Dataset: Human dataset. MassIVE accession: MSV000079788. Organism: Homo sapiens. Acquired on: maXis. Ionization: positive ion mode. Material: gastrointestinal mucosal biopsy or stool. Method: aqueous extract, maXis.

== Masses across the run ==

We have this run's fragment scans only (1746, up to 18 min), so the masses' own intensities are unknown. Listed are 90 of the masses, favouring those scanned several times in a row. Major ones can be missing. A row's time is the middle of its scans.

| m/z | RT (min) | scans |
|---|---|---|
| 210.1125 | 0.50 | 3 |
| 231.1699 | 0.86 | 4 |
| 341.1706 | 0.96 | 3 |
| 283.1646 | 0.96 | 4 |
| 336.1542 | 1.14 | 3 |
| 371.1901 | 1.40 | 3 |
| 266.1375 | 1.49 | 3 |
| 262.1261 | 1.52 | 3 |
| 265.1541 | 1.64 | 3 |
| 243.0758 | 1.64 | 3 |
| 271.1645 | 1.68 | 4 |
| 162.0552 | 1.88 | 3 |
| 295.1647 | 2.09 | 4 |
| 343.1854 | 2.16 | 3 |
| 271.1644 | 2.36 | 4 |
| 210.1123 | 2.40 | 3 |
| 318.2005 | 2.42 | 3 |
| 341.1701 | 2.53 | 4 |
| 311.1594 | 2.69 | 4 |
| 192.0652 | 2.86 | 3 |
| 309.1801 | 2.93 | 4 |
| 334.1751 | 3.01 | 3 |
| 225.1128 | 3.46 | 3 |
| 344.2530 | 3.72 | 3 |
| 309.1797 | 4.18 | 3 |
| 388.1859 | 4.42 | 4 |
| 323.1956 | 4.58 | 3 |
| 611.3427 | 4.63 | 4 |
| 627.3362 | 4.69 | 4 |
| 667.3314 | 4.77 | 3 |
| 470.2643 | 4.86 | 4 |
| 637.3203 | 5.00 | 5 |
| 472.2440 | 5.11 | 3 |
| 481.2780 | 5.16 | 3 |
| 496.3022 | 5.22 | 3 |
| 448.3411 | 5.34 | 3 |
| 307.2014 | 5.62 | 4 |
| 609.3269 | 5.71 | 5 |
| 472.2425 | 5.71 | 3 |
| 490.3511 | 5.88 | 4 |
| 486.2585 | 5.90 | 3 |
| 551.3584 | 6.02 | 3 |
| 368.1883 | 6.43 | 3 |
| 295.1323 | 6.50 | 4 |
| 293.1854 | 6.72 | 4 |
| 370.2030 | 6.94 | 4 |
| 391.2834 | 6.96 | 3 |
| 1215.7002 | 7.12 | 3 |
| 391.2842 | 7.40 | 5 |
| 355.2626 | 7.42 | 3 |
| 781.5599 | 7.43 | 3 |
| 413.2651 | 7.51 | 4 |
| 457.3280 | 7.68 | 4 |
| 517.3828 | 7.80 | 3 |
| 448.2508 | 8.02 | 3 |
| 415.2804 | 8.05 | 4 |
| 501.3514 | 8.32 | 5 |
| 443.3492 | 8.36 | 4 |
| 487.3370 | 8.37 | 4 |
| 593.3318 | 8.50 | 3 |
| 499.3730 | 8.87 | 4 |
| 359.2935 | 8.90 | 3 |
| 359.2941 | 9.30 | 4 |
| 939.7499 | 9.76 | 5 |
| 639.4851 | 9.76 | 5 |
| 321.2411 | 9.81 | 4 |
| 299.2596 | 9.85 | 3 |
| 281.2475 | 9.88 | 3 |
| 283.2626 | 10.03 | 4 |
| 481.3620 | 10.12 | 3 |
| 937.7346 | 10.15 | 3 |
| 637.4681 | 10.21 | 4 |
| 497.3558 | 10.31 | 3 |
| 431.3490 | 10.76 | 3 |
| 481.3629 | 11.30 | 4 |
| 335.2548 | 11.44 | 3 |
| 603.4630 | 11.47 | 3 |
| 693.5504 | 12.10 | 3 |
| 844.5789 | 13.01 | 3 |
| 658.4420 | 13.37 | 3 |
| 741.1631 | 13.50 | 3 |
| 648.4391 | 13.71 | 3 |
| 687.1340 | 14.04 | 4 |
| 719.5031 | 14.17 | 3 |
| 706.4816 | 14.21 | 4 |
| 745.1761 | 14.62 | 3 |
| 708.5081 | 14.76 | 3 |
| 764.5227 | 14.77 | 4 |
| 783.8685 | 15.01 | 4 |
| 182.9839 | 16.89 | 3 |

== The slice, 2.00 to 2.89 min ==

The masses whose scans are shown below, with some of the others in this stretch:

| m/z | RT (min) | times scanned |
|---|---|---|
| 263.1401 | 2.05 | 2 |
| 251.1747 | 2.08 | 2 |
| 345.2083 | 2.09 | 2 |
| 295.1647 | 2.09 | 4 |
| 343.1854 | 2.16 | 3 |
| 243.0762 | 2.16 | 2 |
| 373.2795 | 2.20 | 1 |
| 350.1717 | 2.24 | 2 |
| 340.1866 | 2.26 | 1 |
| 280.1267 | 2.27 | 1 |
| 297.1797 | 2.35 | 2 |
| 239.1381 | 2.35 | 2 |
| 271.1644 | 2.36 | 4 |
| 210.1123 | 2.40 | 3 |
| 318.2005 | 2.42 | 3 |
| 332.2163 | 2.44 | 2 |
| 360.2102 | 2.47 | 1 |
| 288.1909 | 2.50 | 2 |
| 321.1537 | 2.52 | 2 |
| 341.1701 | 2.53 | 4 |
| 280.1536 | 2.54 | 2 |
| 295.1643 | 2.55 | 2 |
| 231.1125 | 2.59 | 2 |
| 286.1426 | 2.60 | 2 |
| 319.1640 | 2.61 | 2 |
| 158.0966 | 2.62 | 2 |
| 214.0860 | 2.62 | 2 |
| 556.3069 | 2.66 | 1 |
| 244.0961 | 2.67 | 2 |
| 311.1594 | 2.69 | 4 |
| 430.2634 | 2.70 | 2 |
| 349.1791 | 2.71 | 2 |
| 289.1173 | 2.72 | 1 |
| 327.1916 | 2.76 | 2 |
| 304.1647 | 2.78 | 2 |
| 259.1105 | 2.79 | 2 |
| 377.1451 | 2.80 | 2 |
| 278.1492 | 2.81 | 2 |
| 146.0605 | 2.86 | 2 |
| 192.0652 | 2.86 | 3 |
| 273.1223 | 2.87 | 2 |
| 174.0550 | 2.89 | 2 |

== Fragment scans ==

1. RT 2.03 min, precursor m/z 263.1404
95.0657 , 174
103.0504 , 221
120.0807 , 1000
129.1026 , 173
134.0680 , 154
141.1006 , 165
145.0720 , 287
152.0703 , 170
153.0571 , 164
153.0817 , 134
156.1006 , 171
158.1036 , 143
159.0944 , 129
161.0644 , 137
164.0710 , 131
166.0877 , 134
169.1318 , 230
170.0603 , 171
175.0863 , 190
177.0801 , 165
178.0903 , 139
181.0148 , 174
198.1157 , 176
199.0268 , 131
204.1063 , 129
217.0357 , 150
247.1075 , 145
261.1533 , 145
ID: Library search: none. No confident formula. By mass alone: 152.0703 C8H10NO2+, 129.1026 C6H13N2O+, 120.0807 C8H10N+, 103.0504 C3H7N2O2+. Possible markers: 120.0807 (phenylalanine immonium).

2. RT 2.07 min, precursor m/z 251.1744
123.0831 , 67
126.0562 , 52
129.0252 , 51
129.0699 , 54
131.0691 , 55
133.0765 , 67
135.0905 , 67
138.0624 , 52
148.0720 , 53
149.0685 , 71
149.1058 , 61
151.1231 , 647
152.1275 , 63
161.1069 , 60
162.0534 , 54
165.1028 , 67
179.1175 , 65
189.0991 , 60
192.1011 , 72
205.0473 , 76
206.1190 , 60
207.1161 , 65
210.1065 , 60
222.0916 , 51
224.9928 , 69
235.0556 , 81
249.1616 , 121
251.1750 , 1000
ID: Tentative composition C14H23N2O2+.
Peak formulas, by exact mass: 129.0699 C10H9+; 133.0765 C8H9N2+ (loss of C6H14O2); 151.1231 C9H15N2+ (loss of C5H8O2); 161.1069 C10H13N2+ (loss of C4H10O2); 165.1028 C9H13N2O+ (loss of C5H10O); 179.1175 C10H15N2O+ (loss of C4H8O); 192.1011 C11H14NO2+ (loss of C3H9N); 251.1750 C14H23N2O2+ (precursor)

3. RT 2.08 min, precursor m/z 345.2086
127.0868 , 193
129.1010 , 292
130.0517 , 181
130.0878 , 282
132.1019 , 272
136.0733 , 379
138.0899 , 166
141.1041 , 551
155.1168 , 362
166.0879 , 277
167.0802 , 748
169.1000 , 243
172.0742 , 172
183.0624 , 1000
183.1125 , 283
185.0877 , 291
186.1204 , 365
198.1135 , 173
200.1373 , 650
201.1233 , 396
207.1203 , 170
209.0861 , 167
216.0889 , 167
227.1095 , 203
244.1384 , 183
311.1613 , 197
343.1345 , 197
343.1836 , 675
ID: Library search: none. No confident formula. By mass alone: 132.1019 C6H14NO2+, 127.0868 C6H11N2O+.

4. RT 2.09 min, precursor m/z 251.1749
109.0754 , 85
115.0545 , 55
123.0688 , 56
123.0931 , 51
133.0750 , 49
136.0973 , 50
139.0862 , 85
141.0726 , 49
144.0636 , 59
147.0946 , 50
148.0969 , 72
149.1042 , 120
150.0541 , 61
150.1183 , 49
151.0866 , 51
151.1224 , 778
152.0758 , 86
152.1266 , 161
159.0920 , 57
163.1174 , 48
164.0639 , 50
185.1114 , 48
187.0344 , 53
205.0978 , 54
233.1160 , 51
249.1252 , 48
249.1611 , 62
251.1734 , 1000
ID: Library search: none. Candidate ion formulas, none certain: C14H23N2O2+, score 0.21. By mass alone: 151.1224 C9H15N2+, 151.0866 C8H11N2O+, 139.0862 C7H11N2O+, 109.0754 C6H9N2+.

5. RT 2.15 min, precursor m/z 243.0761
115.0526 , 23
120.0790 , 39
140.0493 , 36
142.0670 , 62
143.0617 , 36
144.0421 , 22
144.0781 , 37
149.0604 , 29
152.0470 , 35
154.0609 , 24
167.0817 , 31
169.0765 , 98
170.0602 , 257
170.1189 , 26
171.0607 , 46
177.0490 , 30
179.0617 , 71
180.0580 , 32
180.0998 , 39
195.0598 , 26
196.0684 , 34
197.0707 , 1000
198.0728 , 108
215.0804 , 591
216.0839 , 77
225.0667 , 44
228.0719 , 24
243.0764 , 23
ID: C13H11N2O3+; most likely C13H10N2O3 as [M+H]+. No structure assigned.
Peak formulas, by exact mass: 169.0765 C11H9N2+ (loss of C2H2O3); 170.0602 C11H8NO+ (loss of C2H3NO2); 197.0707 C12H9N2O+ (loss of CH2O2); 215.0804 C12H11N2O2+ (loss of CO); 243.0764 C13H11N2O3+ (precursor)
Possible structures for C13H10N2O3 [M+H]+ (probability): 0.08 Cc1nc(C(=O)O)cc2c1[nH]c1ccc(O)cc12 (in silico); 0.04 5-(6-hydroxy-1H-indol-3-yl)-1H-pyrrole-2-carboxylic acid, O=C(O)c1ccc(-c2c[nH]c3cc(O)ccc23)[nH]1; 0.03 Cc1nc(C(=O)O)cc2c1[nH]c1cc(O)ccc12 (in silico); 0.03 5-(4-hydroxy-1H-indol-3-yl)-1H-pyrrole-2-carboxylic acid, O=C(O)c1ccc(-c2c[nH]c3cccc(O)c23)[nH]1; 0.82 none of these

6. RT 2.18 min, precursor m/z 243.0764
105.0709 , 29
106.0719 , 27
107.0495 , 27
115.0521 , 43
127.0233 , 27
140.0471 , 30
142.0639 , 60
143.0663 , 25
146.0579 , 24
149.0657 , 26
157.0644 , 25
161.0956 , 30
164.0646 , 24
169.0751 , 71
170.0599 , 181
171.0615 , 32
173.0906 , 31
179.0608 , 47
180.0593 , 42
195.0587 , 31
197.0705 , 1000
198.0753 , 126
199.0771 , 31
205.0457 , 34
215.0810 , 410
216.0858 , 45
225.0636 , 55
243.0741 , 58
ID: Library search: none. Candidate ion formulas, none certain: C13H11N2O3+, score 0.89. If right, neutral C13H10N2O3, [M+H]+. If C13H11N2O3+: fragments: 215.0810 C12H11N2O2+, 197.0705 C12H9N2O+, 179.0608 C12H7N2+, 170.0599 C11H8NO+, 169.0751 C11H9N2+. Losses from the precursor: CO to 215.0810, CH2O2 to 197.0705.

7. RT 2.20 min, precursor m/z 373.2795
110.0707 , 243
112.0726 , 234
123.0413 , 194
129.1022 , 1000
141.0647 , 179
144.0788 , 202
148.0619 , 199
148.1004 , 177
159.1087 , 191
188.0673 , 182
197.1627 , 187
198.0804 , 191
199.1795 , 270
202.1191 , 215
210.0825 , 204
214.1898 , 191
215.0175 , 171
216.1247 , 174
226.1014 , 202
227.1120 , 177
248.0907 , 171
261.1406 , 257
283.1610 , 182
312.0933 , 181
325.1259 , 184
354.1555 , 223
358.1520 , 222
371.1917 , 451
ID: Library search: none. No confident formula. By mass alone: 148.0619 C6H6N5+, 129.1022 C6H13N2O+, 110.0707 C5H8N3+. Possible markers: 110.0707 (histidine immonium).

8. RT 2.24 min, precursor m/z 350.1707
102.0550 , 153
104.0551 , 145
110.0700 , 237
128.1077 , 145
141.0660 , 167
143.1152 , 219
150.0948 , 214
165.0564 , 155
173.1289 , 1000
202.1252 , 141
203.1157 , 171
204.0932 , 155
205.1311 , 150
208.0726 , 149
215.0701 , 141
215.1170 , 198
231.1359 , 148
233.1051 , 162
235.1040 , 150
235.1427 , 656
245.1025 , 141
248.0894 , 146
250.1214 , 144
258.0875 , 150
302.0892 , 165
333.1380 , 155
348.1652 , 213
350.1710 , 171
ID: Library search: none. No confident formula. By mass alone: 141.0660 C6H9N2O2+, 102.0550 C4H8NO2+.

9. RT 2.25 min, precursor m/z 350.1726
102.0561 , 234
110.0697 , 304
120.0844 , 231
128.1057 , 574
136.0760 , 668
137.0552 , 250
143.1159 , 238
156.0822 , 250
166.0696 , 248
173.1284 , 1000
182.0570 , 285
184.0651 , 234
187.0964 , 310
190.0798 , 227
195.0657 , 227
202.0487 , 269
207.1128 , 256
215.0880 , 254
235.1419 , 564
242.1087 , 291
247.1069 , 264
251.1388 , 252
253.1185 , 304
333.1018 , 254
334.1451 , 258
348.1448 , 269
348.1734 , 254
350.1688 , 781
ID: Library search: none. No confident formula. By mass alone: 173.1284 C8H17N2O2+, 136.0760 C8H10NO+. Possible markers: 136.0760 (tyrosine immonium).

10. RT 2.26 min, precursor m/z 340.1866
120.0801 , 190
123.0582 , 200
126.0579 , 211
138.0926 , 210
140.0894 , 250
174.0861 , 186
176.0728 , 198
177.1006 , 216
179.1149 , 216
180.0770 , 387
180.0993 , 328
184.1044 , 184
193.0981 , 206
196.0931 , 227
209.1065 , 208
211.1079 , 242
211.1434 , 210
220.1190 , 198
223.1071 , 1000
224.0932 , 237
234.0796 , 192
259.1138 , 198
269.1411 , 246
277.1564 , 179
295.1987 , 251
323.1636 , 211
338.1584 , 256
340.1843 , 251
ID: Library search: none. Candidate ion formulas, none certain: C16H26N3O5+, score 0.24. By mass alone: 120.0801 C8H10N+. Possible markers: 120.0801 (phenylalanine immonium).

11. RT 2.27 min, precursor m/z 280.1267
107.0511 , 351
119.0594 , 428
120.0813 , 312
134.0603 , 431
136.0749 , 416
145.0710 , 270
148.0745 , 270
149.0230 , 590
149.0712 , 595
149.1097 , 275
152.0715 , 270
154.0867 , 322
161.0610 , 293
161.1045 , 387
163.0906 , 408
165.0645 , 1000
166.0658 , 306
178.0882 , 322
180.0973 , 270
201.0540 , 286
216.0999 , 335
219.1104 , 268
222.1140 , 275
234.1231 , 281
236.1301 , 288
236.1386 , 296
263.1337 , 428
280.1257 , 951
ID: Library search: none. No confident formula. Losses from the precursor: CO2 to 236.1386. By mass alone: 154.0867 C8H12NO2+, 120.0813 C8H10N+. Possible markers: 120.0813 (phenylalanine immonium).

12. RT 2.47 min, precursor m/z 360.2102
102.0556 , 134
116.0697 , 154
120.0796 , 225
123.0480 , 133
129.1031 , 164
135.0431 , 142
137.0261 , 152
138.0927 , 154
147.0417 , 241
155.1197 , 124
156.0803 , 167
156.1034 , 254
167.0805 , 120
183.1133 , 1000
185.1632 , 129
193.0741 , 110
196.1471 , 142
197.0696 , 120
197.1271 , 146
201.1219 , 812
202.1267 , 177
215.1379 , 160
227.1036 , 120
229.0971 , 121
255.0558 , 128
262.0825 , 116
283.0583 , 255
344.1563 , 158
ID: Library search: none. No confident formula. By mass alone: 156.0803 C11H10N+.

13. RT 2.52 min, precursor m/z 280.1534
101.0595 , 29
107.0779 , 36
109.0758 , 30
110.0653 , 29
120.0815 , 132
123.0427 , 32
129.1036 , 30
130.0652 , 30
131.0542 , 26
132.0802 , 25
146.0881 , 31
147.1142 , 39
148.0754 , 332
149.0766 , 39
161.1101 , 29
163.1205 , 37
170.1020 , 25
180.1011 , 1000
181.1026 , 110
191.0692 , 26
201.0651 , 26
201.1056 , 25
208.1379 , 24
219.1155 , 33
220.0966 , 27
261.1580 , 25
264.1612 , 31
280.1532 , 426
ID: Composition C15H22NO4+; not identified further.
Peak formulas, by exact mass: 120.0815 C8H10N+ (loss of C7H12O4); 148.0754 C9H10NO+ (loss of C6H12O3); 180.1011 C10H14NO2+ (loss of C5H8O2); 280.1532 C15H22NO4+ (precursor)

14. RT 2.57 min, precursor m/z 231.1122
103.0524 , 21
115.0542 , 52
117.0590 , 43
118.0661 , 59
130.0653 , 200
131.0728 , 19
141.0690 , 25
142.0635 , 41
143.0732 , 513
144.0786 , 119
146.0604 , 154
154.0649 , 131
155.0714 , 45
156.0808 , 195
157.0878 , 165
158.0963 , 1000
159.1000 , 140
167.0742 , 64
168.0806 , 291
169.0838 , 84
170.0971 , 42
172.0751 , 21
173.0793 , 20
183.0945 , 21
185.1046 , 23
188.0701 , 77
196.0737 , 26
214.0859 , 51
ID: [M+H]+ of Tetrahydroharman-3-carboxylic acid (C13H14N2O2); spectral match. CC1NC(C(=O)O)Cc2c1[nH]c1ccccc21.
Peak formulas, by exact mass: 130.0653 C9H8N+ indolylmethyl (quinolinium); 143.0732 C10H9N+•; 146.0604 C9H8NO+ (loss of C4H7NO); 154.0649 C11H8N+ (loss of C2H7NO2); 156.0808 C11H10N+ (loss of C2H5NO2); 157.0878 C11H11N+•; 158.0963 C11H12N+ (loss of C2H3NO2); 168.0806 C12H10N+ (loss of CH5NO2); 170.0971 C12H12N+ (loss of CH3NO2); 188.0701 C11H10NO2+ (loss of C2H5N); 214.0859 C13H12NO2+ (loss of NH3)

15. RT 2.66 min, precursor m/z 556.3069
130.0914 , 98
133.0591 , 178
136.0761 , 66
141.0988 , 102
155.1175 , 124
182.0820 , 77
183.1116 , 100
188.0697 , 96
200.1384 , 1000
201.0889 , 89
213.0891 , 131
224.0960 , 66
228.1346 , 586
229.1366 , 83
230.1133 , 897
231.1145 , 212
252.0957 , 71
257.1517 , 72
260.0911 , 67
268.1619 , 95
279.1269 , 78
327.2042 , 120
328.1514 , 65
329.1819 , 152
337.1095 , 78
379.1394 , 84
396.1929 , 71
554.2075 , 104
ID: C24H42N7O8+; most likely C24H41N7O8 as [M+H]+. No structure assigned.
Peak formulas, by exact mass: 136.0761 C8H10NO+; 155.1175 C8H15N2O+; 188.0697 C11H10NO2+; 200.1384 C9H18N3O2+; 201.0889 C9H9N6+; 228.1346 C10H18N3O3+; 230.1133 C9H16N3O4+; 260.0911 C14H14NO4+; 268.1619 C8H22N5O5+; 329.1819 C14H25N4O5+; 337.1095 C9H17N6O8+; 379.1394 C19H23O8+ (loss of C5H19N7); 396.1929 C22H26N3O4+
Possible structures for C24H41N7O8 [M+H]+ (probability): 0.14 CCC(C)C(NC(=O)C(N)CC(N)=O)C(=O)NC(C(=O)N1CCCC1C(=O)NC(CC(N)=O)C(=O)O)C(C)C (in silico); 0.05 CC(C)CC(NC(=O)C(N)CC(N)=O)C(=O)NC(C(=O)N1CCCC1C(=O)NC(CC(N)=O)C(=O)O)C(C)C (in silico); 0.04 CC(NC(=O)CN)C(=O)NC(C(=O)NC(C(=O)N1CCCC1C(=O)NC(CC(N)=O)C(=O)O)C(C)C)C(C)C; 0.77 none of these

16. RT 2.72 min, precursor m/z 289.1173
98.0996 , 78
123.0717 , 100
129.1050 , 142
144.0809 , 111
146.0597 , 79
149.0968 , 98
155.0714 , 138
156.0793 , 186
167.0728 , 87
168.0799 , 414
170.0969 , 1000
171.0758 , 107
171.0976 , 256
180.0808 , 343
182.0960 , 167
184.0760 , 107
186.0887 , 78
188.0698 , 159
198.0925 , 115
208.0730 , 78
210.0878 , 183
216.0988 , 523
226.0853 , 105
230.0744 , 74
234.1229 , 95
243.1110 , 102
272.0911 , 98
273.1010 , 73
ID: C15H17N2O4+; most likely C15H16N2O4 as [M+H]+. No structure assigned.
Peak formulas, by exact mass: 144.0809 C10H10N+ (loss of C5H7NO4); 146.0597 C9H8NO+ (loss of C6H9NO3); 149.0968 C10H13O+ (loss of C5H4N2O3); 168.0799 C12H10N+ (loss of C3H7NO4); 170.0969 C12H12N+ (loss of C3H5NO4); 171.0758 C7H11N2O3+ (loss of C8H6O); 180.0808 C13H10N+ (loss of C2H7NO4); 182.0960 C13H12N+ (loss of C2H5NO4); 184.0760 C12H10NO+ (loss of C3H7NO3); 188.0698 C11H10NO2+ (loss of C4H7NO2); 210.0878 C11H14O4+•; 226.0853 C14H12NO2+ (loss of CH5NO2); 272.0911 C15H14NO4+ (loss of NH3)
Possible structures for C15H16N2O4 [M+H]+ (probability): 0.49 O=C(O)CCC1NC(C(=O)O)Cc2c1[nH]c1ccccc21; 0.09 O=C(O)CCC1(C(=O)O)NCCc2c1[nH]c1ccccc21; 0.42 none of these

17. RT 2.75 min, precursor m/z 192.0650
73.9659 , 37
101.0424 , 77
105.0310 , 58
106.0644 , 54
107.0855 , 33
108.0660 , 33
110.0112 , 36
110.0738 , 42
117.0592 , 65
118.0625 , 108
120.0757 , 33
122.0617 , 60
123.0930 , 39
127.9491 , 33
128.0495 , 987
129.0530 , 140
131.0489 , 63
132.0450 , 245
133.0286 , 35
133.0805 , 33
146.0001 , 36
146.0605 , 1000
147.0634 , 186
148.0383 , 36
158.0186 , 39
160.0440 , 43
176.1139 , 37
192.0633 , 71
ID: Composition C10H10NO3+; not identified further. This ion alone may not settle the call.
Peak formulas, by exact mass: 106.0644 C7H8N+ (loss of C3H2O3); 128.0495 C9H6N+ (loss of CH2O2 + H2O); 131.0489 C9H7O+ (loss of CH3NO2); 132.0450 C8H6NO+ (loss of C2H4O2); 146.0605 C9H8NO+ (loss of CH2O2); 192.0633 C10H10NO3+ (precursor)

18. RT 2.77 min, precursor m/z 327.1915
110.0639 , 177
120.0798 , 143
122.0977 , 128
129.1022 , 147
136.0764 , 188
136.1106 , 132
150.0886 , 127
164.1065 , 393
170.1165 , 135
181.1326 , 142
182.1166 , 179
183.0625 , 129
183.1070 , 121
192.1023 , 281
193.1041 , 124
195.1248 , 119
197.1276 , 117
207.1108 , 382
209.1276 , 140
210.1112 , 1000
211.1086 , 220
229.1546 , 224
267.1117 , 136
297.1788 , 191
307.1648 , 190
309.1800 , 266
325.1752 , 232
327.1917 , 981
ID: Tentative composition C16H27N2O5+. A better scan would help confirm this.

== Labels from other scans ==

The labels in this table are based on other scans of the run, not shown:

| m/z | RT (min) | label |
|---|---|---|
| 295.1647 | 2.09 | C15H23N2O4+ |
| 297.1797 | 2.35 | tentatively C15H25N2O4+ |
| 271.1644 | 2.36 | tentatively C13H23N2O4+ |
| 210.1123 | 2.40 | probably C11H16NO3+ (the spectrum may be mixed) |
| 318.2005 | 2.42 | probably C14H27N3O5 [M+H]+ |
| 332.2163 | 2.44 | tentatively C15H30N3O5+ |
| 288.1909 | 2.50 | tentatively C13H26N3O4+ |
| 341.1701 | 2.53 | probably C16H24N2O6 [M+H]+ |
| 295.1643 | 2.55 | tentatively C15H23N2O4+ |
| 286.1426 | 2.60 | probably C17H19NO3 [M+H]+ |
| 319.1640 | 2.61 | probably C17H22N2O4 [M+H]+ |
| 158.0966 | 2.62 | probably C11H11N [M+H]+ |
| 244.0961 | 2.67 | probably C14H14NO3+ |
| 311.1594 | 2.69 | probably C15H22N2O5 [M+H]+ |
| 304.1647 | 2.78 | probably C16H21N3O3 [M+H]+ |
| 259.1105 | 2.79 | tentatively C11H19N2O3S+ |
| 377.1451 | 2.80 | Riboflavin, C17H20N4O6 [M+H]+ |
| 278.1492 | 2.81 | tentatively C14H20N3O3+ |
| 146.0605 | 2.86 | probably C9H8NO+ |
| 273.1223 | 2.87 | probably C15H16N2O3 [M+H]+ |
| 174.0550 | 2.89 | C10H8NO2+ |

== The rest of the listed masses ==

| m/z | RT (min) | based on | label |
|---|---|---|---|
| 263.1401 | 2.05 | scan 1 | unknown |
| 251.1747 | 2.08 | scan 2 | tentatively C14H23N2O2+ |
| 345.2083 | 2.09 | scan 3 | unknown |
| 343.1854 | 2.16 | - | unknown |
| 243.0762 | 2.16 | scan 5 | probably C13H10N2O3 [M+H]+ |
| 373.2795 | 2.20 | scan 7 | unknown |
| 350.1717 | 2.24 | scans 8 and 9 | unknown |
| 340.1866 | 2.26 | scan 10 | unknown |
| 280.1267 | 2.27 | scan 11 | unknown |
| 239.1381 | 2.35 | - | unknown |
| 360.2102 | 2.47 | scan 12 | unknown |
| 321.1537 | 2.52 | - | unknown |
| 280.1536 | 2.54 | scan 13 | C15H22NO4+ |
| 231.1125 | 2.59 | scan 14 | putatively Tetrahydroharman-3-carboxylic acid, C13H14N2O2 [M+H]+ |
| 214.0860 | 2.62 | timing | probably [M+H-NH3]+ of the molecule that gives 231.1125 (putatively Tetrahydroharman-3-carboxylic acid) |
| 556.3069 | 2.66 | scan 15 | probably C24H41N7O8 [M+H]+ |
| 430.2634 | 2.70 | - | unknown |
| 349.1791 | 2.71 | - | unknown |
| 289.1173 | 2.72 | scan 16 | probably C15H16N2O4 [M+H]+ |
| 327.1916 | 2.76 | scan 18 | tentatively C16H27N2O5+ |
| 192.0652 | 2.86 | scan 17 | probably C10H10NO3+ |

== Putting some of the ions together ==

- At 2.59 min, 2 masses probably come from one molecule, putatively Tetrahydroharman-3-carboxylic acid (C13H14N2O2): 231.1125 [M+H]+ and 214.0860 [M+H-NH3]+.